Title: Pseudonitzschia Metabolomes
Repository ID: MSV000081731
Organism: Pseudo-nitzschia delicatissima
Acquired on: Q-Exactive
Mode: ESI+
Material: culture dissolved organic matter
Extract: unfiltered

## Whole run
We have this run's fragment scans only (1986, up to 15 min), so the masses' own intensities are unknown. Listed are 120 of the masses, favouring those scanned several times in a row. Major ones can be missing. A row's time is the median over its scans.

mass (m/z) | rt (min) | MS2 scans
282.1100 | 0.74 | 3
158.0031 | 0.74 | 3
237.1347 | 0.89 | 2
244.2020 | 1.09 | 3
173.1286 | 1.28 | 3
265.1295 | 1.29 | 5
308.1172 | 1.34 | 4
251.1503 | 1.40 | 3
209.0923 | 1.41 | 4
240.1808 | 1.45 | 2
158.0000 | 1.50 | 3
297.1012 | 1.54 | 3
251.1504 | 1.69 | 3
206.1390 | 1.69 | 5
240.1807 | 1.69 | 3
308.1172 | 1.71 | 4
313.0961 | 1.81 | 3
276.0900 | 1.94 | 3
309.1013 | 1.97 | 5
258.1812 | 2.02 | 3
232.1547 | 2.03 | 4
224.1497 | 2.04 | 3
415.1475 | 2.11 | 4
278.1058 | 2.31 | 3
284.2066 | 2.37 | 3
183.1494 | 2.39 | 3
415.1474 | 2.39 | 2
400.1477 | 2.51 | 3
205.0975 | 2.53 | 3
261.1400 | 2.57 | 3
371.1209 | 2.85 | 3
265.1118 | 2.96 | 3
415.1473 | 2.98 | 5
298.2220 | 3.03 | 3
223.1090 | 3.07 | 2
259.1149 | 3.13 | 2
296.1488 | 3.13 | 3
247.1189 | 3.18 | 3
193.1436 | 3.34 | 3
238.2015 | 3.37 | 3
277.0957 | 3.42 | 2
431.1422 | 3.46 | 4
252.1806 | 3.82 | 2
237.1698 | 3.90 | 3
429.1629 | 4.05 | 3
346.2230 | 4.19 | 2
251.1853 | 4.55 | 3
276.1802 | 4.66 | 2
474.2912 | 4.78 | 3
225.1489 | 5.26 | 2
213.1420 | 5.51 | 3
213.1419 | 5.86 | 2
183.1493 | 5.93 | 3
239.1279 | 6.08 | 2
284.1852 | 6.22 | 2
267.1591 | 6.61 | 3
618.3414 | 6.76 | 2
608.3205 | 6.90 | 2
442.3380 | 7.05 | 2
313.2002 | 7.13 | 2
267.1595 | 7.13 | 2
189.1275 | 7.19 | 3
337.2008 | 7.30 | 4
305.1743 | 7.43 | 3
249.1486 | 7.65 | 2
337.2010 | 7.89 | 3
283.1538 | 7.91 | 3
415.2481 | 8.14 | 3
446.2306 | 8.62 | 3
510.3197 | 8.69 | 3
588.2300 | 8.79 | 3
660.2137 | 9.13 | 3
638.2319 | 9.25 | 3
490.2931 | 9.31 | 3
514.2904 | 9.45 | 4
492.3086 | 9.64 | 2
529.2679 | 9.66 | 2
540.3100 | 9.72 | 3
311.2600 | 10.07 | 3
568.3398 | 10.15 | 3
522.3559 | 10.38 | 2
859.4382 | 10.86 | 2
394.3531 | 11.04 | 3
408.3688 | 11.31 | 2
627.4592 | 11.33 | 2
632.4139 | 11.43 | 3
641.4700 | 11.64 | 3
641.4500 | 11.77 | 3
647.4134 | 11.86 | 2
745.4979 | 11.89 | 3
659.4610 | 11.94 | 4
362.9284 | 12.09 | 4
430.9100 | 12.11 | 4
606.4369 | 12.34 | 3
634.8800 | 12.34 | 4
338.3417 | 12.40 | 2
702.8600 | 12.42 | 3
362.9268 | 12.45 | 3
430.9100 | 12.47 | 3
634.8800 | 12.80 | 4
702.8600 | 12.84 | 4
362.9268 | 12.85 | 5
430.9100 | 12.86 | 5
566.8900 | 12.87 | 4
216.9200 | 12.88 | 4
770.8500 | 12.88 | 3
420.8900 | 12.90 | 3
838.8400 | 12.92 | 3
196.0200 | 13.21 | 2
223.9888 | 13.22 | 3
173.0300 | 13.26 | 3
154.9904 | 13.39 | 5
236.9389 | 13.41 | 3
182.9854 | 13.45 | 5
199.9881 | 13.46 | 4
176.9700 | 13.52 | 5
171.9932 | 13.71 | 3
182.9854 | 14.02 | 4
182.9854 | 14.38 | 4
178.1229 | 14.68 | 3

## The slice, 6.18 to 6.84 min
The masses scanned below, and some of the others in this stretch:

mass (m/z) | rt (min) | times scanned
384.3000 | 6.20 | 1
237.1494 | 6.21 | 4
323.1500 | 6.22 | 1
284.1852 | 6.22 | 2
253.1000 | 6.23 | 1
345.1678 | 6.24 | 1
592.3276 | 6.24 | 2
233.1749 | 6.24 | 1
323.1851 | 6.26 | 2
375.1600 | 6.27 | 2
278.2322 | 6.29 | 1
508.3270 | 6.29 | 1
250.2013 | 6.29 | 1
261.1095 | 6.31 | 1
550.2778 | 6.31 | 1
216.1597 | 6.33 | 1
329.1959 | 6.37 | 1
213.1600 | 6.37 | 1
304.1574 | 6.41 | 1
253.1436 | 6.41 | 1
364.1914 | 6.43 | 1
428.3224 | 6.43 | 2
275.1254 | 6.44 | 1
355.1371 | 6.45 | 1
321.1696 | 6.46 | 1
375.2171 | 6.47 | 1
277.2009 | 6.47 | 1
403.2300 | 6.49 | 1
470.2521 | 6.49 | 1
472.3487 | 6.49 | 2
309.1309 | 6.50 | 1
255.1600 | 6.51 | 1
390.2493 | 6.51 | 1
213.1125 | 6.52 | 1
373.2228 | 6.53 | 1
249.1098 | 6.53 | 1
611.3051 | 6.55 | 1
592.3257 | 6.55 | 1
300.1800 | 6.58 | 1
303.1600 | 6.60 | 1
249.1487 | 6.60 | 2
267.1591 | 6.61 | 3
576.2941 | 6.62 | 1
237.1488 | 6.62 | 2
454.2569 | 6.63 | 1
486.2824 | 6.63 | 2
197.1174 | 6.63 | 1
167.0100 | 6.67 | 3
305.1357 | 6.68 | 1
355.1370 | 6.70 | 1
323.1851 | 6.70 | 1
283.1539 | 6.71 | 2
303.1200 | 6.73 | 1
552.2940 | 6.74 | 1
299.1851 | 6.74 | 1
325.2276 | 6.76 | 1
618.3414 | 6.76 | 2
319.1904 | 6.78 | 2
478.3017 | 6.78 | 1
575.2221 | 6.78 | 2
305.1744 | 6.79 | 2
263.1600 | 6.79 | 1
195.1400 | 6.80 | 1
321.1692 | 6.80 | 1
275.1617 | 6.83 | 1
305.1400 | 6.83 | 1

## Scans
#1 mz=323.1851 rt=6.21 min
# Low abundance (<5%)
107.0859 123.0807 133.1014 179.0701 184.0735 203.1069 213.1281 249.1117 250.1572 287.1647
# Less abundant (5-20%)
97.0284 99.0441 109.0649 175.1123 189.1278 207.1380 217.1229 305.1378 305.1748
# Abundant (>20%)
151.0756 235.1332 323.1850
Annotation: The ion is C18H27O5+. Confidence 1.00.
Fragment ions: 97.0284 C5H5O2+; 99.0441 C5H7O2+; 109.0649 C7H9O+; 151.0756 C9H11O2+ loss of C9H16O3; 175.1123 C12H15O+ loss of C6H12O4; 179.0701 C10H11O3+ loss of C8H16O2; 189.1278 C13H17O+ loss of C5H10O4; 207.1380 C13H19O2+ loss of C5H8O3; 213.1281 C15H17O+; 217.1229 C14H17O2+ loss of C4H10O3; 235.1332 C14H19O3+ loss of C4H8O2; 287.1647 C18H23O3+ loss of 2 H2O; 305.1748 C18H25O4+ loss of H2O; 323.1850 precursor

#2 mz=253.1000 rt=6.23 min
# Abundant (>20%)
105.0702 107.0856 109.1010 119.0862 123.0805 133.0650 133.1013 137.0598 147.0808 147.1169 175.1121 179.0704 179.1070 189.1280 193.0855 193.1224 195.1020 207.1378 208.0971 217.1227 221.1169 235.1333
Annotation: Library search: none. No confident formula. Losses from the precursor: HCl to 217.1227. Low-mass fragments fit 147.1169 C11H15+, 133.1013 C10H13+, 123.0805 C8H11O+, 119.0862 C9H11+, 109.1010 C8H13+, 107.0856 C8H11+, 105.0702 C8H9+.

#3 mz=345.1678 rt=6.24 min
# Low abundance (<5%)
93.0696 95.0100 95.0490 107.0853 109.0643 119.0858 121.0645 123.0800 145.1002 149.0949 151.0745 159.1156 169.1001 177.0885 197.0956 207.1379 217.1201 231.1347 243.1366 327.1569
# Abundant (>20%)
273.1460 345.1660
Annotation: C18H26NaO5+; most likely C18H26O5 as [M+Na]+. No structure assigned. Confidence 0.73.
Fragment ions: 273.1460 C15H22NaO3+ loss of C3H4O2; 345.1660 precursor

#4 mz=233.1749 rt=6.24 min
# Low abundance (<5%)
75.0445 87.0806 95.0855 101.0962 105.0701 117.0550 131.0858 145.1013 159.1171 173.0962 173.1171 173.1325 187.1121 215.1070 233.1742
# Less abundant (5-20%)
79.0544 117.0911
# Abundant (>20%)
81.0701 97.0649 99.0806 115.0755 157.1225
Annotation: The ion is C12H25O4+. Confidence 0.99.
Fragment ions: 79.0544 C6H7+; 81.0701 C6H9+; 87.0806 C5H11O+ loss of C7H14O3; 97.0649 C6H9O+; 99.0806 C6H11O+ loss of C6H14O3; 115.0755 C6H11O2+ loss of C6H14O2; 117.0911 C6H13O2+ loss of C6H12O2; 131.0858 C10H11+; 157.1225 C9H17O2+ loss of C3H8O2; 233.1742 precursor

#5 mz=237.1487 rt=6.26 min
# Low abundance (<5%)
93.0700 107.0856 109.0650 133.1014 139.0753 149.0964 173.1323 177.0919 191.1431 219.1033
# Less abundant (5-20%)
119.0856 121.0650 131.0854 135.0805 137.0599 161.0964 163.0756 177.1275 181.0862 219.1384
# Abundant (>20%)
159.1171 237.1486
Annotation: Level 3: related to the [M+H]+ ion of parthenolide, C=C1C(=O)OC2C1CCC(C)=CCCC1(C)OC21, with -C (-12.0000 Da). Likely C14H20O3, observed as [M+H]+. Treat the relationship as a lead only.
Fragment ions: 93.0700 C7H9+ loss of C7H12O3; 107.0856 C8H11+ loss of C6H10O3; 109.0650 C7H9O+ loss of C7H12O2; 119.0856 C9H11+ loss of C5H10O3; 121.0650 C8H9O+ loss of C6H12O2; 131.0854 C10H11+ loss of C4H10O3; 133.1014 C10H13+ loss of C4H8O3; 135.0805 C9H11O+ loss of C5H10O2; 137.0599 C8H9O2+ loss of C6H12O; 139.0753 C8H11O2+ loss of C6H10O; 149.0964 C10H13O+ loss of C4H8O2; 159.1171 C12H15+ loss of C2H6O3; 161.0964 C11H13O+ loss of C3H8O2; 163.0756 C10H11O2+ loss of C4H10O; 173.1323 C13H17+ loss of CH2O2 + H2O; 177.0919 C11H13O2+ loss of C3H8O; 177.1275 C12H17O+ loss of C2H4O2; 191.1431 C13H19O+ loss of CH2O2; 219.1384 C14H19O2+ loss of H2O; 237.1486 precursor

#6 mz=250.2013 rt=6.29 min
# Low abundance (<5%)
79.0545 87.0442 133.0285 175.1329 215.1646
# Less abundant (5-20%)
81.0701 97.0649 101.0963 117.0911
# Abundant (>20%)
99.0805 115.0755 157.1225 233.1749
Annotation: C12H28NO4+; most likely C12H24O4 as [M+NH4]+. No structure assigned. Confidence 0.97.
Fragment ions: 81.0701 C6H9+; 97.0649 C6H9O+; 99.0805 C6H11O+; 101.0963 C6H13O+ loss of C6H15NO3; 115.0755 C6H11O2+; 117.0911 C6H13O2+ loss of C6H15NO2; 157.1225 C9H17O2+; 175.1329 C9H19O3+ loss of C3H9NO; 233.1749 C12H25O4+ loss of NH3

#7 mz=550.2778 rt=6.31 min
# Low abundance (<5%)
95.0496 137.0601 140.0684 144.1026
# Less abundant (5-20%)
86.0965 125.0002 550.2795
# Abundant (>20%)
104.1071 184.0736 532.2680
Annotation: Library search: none. Candidate ion formulas, none certain: C25H45NO10P+, score 0.53; C30H41NNaO7+, score 0.46. The first would be C25H44NO10P as [M+H]+. If C25H45NO10P+: assigned ions: 532.2680 C25H43NO9P+, 184.0736 C5H15NO4P+, 125.0002 C2H6O4P+, 104.1071 C5H14NO+, 86.0965 C5H12N+. Losses from the precursor: H2O to 532.2680.

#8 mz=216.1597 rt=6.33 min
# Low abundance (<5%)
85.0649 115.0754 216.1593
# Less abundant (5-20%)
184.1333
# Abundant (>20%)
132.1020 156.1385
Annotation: C11H22NO3+; most likely C11H21NO3 as [M+H]+. No structure assigned. Confidence 0.99.
Fragment ions: 132.1020 C6H14NO2+ loss of C5H8O; 156.1385 C9H18NO+ loss of C2H4O2; 184.1333 C10H18NO2+ loss of CH4O; 216.1593 precursor

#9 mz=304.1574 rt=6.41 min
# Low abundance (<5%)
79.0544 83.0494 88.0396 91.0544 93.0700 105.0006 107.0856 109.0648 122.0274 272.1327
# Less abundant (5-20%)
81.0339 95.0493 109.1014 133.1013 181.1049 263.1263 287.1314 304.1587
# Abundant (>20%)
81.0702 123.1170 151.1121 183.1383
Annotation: The ion is C14H26NO4S+. Confidence 0.98.
Fragment ions: 81.0339 C5H5O+; 81.0702 C6H9+; 88.0396 C3H6NO2+; 95.0493 C6H7O+; 109.1014 C8H13+ loss of C6H13NO4S; 123.1170 C9H15+ loss of C5H11NO4S; 133.1013 C10H13+; 151.1121 C10H15O+ loss of C4H11NO3S; 181.1049 C11H17S+ loss of C3H9NO4; 183.1383 C11H19O2+ loss of C3H7NO2S; 287.1314 C14H23O4S+ loss of NH3; 304.1587 precursor

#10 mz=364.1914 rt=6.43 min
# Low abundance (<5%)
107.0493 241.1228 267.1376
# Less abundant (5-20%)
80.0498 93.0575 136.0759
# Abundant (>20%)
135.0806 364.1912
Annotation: C23H26NO3+; most likely C23H26NO3 as [M]+. No structure assigned. Confidence 0.91. Class: Benzene and substituted derivatives.
Fragment ions: 80.0498 C5H6N+; 93.0575 C6H7N+•; 107.0493 C7H7O+; 135.0806 C9H11O+; 136.0759 C8H10NO+; 241.1228 C16H17O2+ loss of C7H9NO; 364.1912 precursor
Structure candidates for C23H26NO3 [M]+, most likely first: CC(C)(c1ccc(O)cc1)c1ccc(OCC(O)C[n+]2ccccc2)cc1 (in silico), p=0.21; something else, p=0.79

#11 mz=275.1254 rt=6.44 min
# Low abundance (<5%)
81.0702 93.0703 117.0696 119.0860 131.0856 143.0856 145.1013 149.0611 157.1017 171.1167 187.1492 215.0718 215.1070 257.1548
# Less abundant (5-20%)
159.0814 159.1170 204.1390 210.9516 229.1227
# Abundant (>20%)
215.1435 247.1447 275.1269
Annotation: The ion is C14H20NaO4+. Another ion of the same compound would help confirm this.

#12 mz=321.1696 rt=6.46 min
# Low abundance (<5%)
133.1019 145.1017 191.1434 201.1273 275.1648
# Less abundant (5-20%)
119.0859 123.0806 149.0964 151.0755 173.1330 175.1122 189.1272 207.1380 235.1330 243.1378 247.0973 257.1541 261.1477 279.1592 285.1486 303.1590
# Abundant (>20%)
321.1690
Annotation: The ion is C18H25O5+. Confidence 0.98.
Fragment ions: 119.0859 C9H11+; 123.0806 C8H11O+ loss of C10H14O4; 133.1019 C10H13+ loss of C8H12O5; 145.1017 C11H13+ loss of C7H12O5; 149.0964 C10H13O+ loss of C8H12O4; 151.0755 C9H11O2+ loss of C9H14O3; 173.1330 C13H17+ loss of C5H8O5; 175.1122 C12H15O+ loss of C6H10O4; 189.1272 C13H17O+ loss of C5H8O4; 191.1434 C13H19O+ loss of C5H6O4; 201.1273 C14H17O+ loss of C4H8O4; 207.1380 C13H19O2+ loss of C5H6O3; 235.1330 C14H19O3+ loss of C4H6O2; 243.1378 C16H19O2+ loss of C2H6O3; 247.0973 C14H15O4+ loss of C4H10O; 257.1541 C17H21O2+ loss of CH2O2 + H2O; 261.1477 C16H21O3+ loss of C2H4O2; 275.1648 C17H23O3+ loss of CH2O2; 279.1592 C16H23O4+ loss of C2H2O; 285.1486 C18H21O3+ loss of 2 H2O; 303.1590 C18H23O4+ loss of H2O; 321.1690 precursor

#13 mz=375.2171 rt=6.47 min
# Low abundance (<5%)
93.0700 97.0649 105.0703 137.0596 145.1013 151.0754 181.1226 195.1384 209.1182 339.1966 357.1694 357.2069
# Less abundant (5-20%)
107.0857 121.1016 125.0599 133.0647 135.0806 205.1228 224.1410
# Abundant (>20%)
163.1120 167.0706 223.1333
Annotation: The ion is C22H31O5+. Confidence 1.00.
Fragment ions: 93.0700 C7H9+; 107.0857 C8H11+; 121.1016 C9H13+; 125.0599 C7H9O2+; 133.0647 C9H9O+; 135.0806 C9H11O+; 145.1013 C11H13+; 151.0754 C9H11O2+; 163.1120 C11H15O+; 167.0706 C9H11O3+; 181.1226 C11H17O2+ loss of C11H14O3; 205.1228 C13H17O2+ loss of C9H14O3; 223.1333 C13H19O3+ loss of C9H12O2; 224.1410 C13H20O3+•

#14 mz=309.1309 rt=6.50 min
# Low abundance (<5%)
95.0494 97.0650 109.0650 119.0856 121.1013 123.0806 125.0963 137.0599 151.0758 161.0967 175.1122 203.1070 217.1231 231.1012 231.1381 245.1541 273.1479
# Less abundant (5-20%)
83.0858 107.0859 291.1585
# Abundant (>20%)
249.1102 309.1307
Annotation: Tentative composition C14H22NaO6+. Confidence 0.89.
Fragment ions: 83.0858 C6H11+; 95.0494 C6H7O+; 97.0650 C6H9O+; 107.0859 C8H11+; 109.0650 C7H9O+; 119.0856 C9H11+ loss of C5H11NaO6; 121.1013 C9H13+ loss of C5H9NaO6; 123.0806 C8H11O+ loss of C6H11NaO5; 125.0963 C8H13O+ loss of C6H9NaO5; 137.0599 C8H9O2+ loss of C6H13NaO4; 151.0758 C9H11O2+ loss of C5H11NaO4; 161.0967 C11H13O+; 175.1122 C12H15O+; 203.1070 C13H15O2+; 217.1231 C14H17O2+; 231.1012 C14H15O3+; 249.1102 C12H18NaO4+ loss of C2H4O2; 309.1307 precursor

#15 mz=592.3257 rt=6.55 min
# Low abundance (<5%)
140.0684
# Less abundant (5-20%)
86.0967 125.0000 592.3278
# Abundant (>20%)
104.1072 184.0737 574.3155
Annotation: [M+H]+ of C28H50NO10P; a weak lead is 2-(prostaglandin H2)-glycero-3-phosphocholine, CCCCCC(O)C=CC1C2CC(OO2)C1CC=CCCCC(=O)OC(CO)COP(=O)([O-])OCC[N+](C)(C)C or something close to it. Confidence 0.51. Class: Fatty Acyls.
Fragment ions: 86.0967 C5H12N+; 104.1072 C5H14NO+; 125.0000 C2H6O4P+; 184.0737 C5H15NO4P+; 574.3155 C28H49NO9P+ loss of H2O; 592.3278 precursor
Structure candidates for C28H50NO10P [M+H]+, most likely first: 2-(prostaglandin H2)-glycero-3-phosphocholine, CCCCCC(O)C=CC1C2CC(OO2)C1CC=CCCCC(=O)OC(CO)COP(=O)([O-])OCC[N+](C)(C)C, p=0.16; 2-(prostaglandin E2)-glycero-3-phosphocholine, CCCCCC(O)C=CC1C(O)CC(=O)C1CC=CCCCC(=O)OC(CO)COP(=O)([O-])OCC[N+](C)(C)C, p=0.12; something else, p=0.72

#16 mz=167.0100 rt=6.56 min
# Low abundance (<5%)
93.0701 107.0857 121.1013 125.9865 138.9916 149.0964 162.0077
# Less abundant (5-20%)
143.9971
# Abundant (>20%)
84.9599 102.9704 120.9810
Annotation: Probably not a sample metabolite as such: calcium adduct ion, CaC3H8N2O2Na+. Confidence 0.86.

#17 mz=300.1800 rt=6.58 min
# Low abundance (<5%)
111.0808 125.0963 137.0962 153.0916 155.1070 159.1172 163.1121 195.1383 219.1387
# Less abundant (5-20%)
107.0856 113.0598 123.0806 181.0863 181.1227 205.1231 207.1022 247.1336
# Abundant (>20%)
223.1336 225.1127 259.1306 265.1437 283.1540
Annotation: C15H26NO5+; most likely C15H22O5 as [M+NH4]+. No structure assigned. Confidence 0.97.
Fragment ions: 107.0856 C8H11+ loss of C7H15NO5; 113.0598 C6H9O2+ loss of C9H17NO3; 123.0806 C8H11O+ loss of C7H15NO4; 125.0963 C8H13O+ loss of C7H13NO4; 153.0916 C9H13O2+ loss of C6H13NO3; 155.1070 C9H15O2+ loss of C6H11NO3; 181.0863 C10H13O3+ loss of C5H13NO2; 181.1227 C11H17O2+ loss of C4H9NO3; 195.1383 C12H19O2+ loss of C3H7NO3; 205.1231 C13H17O2+; 207.1022 C12H15O3+; 223.1336 C13H19O3+ loss of C2H7NO2; 225.1127 C12H17O4+ loss of C3H9NO; 247.1336 C15H19O3+ loss of 2 H2O + NH3; 265.1437 C15H21O4+ loss of H2O + NH3; 283.1540 C15H23O5+ loss of NH3

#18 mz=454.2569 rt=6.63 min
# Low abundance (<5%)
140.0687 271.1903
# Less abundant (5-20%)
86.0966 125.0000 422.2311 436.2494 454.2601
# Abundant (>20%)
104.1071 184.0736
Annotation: C20H41NO8P+; most likely C20H40NO8P as [M+H]+. No structure assigned. Confidence 0.95. Class: Glycerophospholipids.
Fragment ions: 86.0966 C5H12N+; 104.1071 C5H14NO+; 125.0000 C2H6O4P+; 184.0736 C5H15NO4P+; 422.2311 C19H37NO7P+ loss of CH4O; 454.2601 precursor

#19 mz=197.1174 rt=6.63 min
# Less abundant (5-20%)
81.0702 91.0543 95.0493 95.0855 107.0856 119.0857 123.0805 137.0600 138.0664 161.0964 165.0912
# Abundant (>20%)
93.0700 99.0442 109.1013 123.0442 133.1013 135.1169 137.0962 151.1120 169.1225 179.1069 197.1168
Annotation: C11H17O3+; most likely C11H16O3 as [M+H]+. No structure assigned. Confidence 0.78.
Fragment ions: 81.0702 C6H9+ loss of C5H8O3; 91.0543 C7H7+ loss of C4H10O3; 93.0700 C7H9+ loss of C4H8O3; 95.0493 C6H7O+ loss of C5H10O2; 95.0855 C7H11+ loss of C4H6O3; 99.0442 C5H7O2+ loss of C6H10O; 107.0856 C8H11+ loss of C3H6O3; 109.1013 C8H13+ loss of C3H4O3; 119.0857 C9H11+ loss of C2H6O3; 123.0442 C7H7O2+ loss of C4H10O; 123.0805 C8H11O+ loss of C3H6O2; 133.1013 C10H13+ loss of CH2O2 + H2O; 135.1169 C10H15+ loss of CH2O3; 137.0600 C8H9O2+ loss of C3H8O; 137.0962 C9H13O+ loss of C2H4O2; 151.1120 C10H15O+ loss of CH2O2; 161.0964 C11H13O+ loss of 2 H2O; 165.0912 C10H13O2+ loss of CH4O; 169.1225 C10H17O2+ loss of CO; 179.1069 C11H15O2+ loss of H2O; 197.1168 precursor

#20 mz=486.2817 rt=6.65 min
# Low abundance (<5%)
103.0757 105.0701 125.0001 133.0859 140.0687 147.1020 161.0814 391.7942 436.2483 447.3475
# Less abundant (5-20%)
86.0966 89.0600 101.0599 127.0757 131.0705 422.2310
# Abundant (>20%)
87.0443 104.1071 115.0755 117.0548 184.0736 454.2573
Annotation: A weak lead: LPC 13:0;O2, C21H44NO9P, [M+H]+. Confidence 0.58.
Fragment ions: 86.0966 C5H12N+; 87.0443 C4H7O2+; 89.0600 C4H9O2+; 101.0599 C5H9O2+; 104.1071 C5H14NO+; 115.0755 C6H11O2+; 117.0548 C5H9O3+; 127.0757 C7H11O2+; 131.0705 C6H11O3+; 184.0736 C5H15NO4P+; 422.2310 C19H37NO7P+; 454.2573 C20H41NO8P+ loss of CH4O

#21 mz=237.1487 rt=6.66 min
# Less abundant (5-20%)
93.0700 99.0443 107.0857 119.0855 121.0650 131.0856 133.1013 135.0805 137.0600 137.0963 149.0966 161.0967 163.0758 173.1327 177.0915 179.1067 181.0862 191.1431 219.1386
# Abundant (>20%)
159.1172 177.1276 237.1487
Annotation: Level 3: related to the [M+H]+ ion of parthenolide, C=C1C(=O)OC2C1CCC(C)=CCCC1(C)OC21, with -C (-12.0000 Da). Ion C14H21O3+, neutral C14H20O3. The scaffold is a hypothesis.
Fragment ions: 93.0700 C7H9+ loss of C7H12O3; 107.0857 C8H11+ loss of C6H10O3; 119.0855 C9H11+ loss of C5H10O3; 121.0650 C8H9O+ loss of C6H12O2; 131.0856 C10H11+ loss of C4H10O3; 133.1013 C10H13+ loss of C4H8O3; 135.0805 C9H11O+ loss of C5H10O2; 137.0600 C8H9O2+ loss of C6H12O; 149.0966 C10H13O+ loss of C4H8O2; 159.1172 C12H15+ loss of C2H6O3; 161.0967 C11H13O+ loss of C3H8O2; 163.0758 C10H11O2+ loss of C4H10O; 173.1327 C13H17+ loss of CH2O2 + H2O; 177.0915 C11H13O2+ loss of C3H8O; 177.1276 C12H17O+ loss of C2H4O2; 179.1067 C11H15O2+ loss of C3H6O; 191.1431 C13H19O+ loss of CH2O2; 219.1386 C14H19O2+ loss of H2O; 237.1487 precursor

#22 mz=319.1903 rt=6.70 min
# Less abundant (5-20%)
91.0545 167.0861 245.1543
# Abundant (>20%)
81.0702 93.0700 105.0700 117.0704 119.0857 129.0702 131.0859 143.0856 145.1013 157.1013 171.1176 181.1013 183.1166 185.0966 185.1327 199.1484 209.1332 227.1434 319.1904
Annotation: The ion is C19H27O4+. Confidence 1.00.
Fragment ions: 81.0702 C6H9+; 91.0545 C7H7+; 93.0700 C7H9+; 105.0700 C8H9+; 117.0704 C9H9+; 119.0857 C9H11+; 129.0702 C10H9+ loss of C9H18O4; 131.0859 C10H11+ loss of C9H16O4; 143.0856 C11H11+ loss of C8H16O4; 145.1013 C11H13+ loss of C8H14O4; 157.1013 C12H13+ loss of C7H14O4; 167.0861 C13H11+; 171.1176 C13H15+ loss of C6H12O4; 183.1166 C14H15+ loss of C5H12O4; 185.0966 C13H13O+ loss of C6H14O3; 185.1327 C14H17+ loss of C5H10O4; 199.1484 C15H19+ loss of C4H8O4; 209.1332 C16H17+; 227.1434 C16H19O+ loss of C3H8O3; 245.1543 C16H21O2+ loss of C3H6O2; 319.1904 precursor

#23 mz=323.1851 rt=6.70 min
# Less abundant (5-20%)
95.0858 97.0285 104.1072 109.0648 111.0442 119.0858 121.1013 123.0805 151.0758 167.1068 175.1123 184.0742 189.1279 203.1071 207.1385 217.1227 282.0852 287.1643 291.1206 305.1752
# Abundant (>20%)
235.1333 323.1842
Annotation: The ion is C18H27O5+. Confidence 1.00.
Fragment ions: 95.0858 C7H11+; 97.0285 C5H5O2+; 109.0648 C7H9O+; 111.0442 C6H7O2+; 119.0858 C9H11+; 121.1013 C9H13+; 123.0805 C8H11O+; 151.0758 C9H11O2+ loss of C9H16O3; 167.1068 C10H15O2+ loss of C8H12O3; 175.1123 C12H15O+ loss of C6H12O4; 189.1279 C13H17O+ loss of C5H10O4; 203.1071 C13H15O2+ loss of C5H12O3; 207.1385 C13H19O2+ loss of C5H8O3; 217.1227 C14H17O2+ loss of C4H10O3; 235.1333 C14H19O3+ loss of C4H8O2; 287.1643 C18H23O3+ loss of 2 H2O; 305.1752 C18H25O4+ loss of H2O; 323.1842 precursor

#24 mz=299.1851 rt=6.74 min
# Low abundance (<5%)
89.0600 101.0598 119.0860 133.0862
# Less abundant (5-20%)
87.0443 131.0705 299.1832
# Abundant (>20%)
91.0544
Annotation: Tentative composition C16H27O5+. Another ion of the same compound would help confirm this. Confidence 0.82.
Fragment ions: 87.0443 C4H7O2+; 91.0544 C7H7+; 131.0705 C6H11O3+ loss of C10H16O2; 299.1832 precursor

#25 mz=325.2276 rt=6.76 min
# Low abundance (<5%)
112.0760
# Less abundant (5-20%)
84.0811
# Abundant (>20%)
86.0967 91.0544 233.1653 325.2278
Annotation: [M]+ of Denatonium (C21H29N2O); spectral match. N(C(=O)C[N+](CC)(CC)Cc1ccccc1)c1c(C)cccc1C Isomers are not excluded.
Fragment ions: 84.0811 C5H10N+; 86.0967 C5H12N+; 91.0544 C7H7+ benzyl/tropylium; 112.0760 C6H10NO+; 233.1653 C14H21N2O+ loss of C7H8; 325.2278 precursor

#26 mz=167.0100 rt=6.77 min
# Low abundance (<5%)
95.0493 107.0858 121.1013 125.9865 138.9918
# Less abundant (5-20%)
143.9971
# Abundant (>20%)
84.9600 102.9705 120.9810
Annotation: Probably not a sample metabolite as such: calcium adduct ion, CaC3H8N2O2Na+. Confidence 0.86.

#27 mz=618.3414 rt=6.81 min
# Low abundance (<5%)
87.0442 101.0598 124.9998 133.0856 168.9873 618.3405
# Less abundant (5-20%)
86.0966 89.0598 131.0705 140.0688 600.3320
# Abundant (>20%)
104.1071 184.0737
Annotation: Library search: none. Candidate ion formulas, none certain: C35H49NNaO7+, score 0.46. Low-mass fragments fit 131.0705 C6H11O3+, 104.1071 C5H14NO+, 89.0598 C4H9O2+, 86.0966 C5H12N+. Often a marker: 104.1071 (choline); isomers are possible.

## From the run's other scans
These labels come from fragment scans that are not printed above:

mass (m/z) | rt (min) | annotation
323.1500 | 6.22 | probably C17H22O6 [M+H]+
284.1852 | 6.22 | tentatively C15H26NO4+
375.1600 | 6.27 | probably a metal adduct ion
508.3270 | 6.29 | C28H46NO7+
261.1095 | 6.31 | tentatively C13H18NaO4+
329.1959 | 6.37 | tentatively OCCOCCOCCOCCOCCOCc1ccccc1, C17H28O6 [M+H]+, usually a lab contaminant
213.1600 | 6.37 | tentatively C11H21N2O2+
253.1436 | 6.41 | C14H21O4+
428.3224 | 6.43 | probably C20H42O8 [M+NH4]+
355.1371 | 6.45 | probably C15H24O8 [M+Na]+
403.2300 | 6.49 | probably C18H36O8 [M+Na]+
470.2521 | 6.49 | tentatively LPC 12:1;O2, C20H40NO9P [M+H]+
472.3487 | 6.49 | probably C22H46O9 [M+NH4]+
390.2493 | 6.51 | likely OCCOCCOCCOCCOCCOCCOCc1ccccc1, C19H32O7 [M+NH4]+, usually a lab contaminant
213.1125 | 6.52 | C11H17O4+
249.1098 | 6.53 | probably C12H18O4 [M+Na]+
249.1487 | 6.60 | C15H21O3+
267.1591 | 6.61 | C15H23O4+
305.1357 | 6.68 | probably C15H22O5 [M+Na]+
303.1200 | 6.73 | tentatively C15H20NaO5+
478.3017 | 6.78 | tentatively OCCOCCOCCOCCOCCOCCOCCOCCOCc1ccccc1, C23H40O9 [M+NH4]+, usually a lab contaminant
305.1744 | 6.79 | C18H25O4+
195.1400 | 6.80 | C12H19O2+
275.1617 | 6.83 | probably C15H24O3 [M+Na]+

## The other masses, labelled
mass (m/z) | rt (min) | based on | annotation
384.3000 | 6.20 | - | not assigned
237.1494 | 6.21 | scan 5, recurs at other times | probably C14H20O3 [M+H]+ (perhaps background, or a peak's tail)
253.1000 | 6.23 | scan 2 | not assigned
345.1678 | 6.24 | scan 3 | probably C18H26O5 [M+Na]+
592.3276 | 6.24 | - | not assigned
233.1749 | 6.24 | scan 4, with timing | probably [M+H]+ of the molecule that gives 250.2013 (C12H24O4)
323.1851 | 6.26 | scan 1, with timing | probably [M+H]+ of the molecule that gives 345.1678 (C18H26O5)
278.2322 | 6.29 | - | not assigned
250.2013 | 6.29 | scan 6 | probably C12H24O4 [M+NH4]+
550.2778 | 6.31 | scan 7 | not assigned
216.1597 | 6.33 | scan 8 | probably C11H21NO3 [M+H]+
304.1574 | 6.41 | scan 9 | C14H26NO4S+
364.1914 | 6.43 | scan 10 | probably C23H26NO3 [M]+
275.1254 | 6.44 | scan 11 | probably C14H20NaO4+
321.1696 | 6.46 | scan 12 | C18H25O5+
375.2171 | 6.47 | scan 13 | C22H31O5+
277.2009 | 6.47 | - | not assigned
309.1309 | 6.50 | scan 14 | tentatively C14H22NaO6+
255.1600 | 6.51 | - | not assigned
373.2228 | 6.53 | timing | probably [M+H]+ of the molecule that gives 390.2493 (likely OCCOCCOCCOCCOCCOCCOCc1ccccc1), usually a lab contaminant
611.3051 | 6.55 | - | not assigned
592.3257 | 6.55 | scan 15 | tentatively 2-(prostaglandin H2)-glycero-3-phosphocholine or an isomer, C28H50NO10P [M+H]+
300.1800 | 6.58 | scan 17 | probably C15H22O5 [M+NH4]+
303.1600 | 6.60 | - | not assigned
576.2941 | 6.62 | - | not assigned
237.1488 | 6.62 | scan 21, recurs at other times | probably C14H20O3 [M+H]+ (perhaps background, or a peak's tail)
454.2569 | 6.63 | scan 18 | probably C20H40NO8P [M+H]+
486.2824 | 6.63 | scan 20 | tentatively LPC 13:0;O2, C21H44NO9P [M+H]+
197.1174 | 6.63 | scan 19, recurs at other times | probably C11H16O3 [M+H]+ (perhaps background, or a peak's tail)
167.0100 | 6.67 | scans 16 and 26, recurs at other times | probably a calcium adduct ion (perhaps background, or a peak's tail)
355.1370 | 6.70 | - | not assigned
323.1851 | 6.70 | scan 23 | C18H27O5+
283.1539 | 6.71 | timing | probably [M+H]+ of the molecule that gives 305.1357 (C15H22O5)
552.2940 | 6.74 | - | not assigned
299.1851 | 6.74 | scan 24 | tentatively C16H27O5+
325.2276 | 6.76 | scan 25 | putatively Denatonium, C21H29N2O [M]+, usually a lab contaminant
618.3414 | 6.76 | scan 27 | not assigned
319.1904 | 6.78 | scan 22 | C19H27O4+
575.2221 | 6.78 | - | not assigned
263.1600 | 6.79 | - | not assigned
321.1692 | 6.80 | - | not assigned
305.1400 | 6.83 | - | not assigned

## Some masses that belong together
- At 6.24 min, 2 masses probably come from one molecule, C18H26O5: 345.1678 [M+Na]+ and 323.1851 [M+H]+.
- At 6.29 min, 2 masses probably come from one molecule, C12H24O4: 250.2013 [M+NH4]+ and 233.1749 [M+H]+.
- At 6.51 min, 2 masses probably come from one molecule, likely OCCOCCOCCOCCOCCOCCOCc1ccccc1 (C19H32O7), usually a lab contaminant: 390.2493 [M+NH4]+ and 373.2228 [M+H]+.
- At 6.68 min, 2 masses probably come from one molecule, C15H22O5: 305.1357 [M+Na]+ and 283.1539 [M+H]+.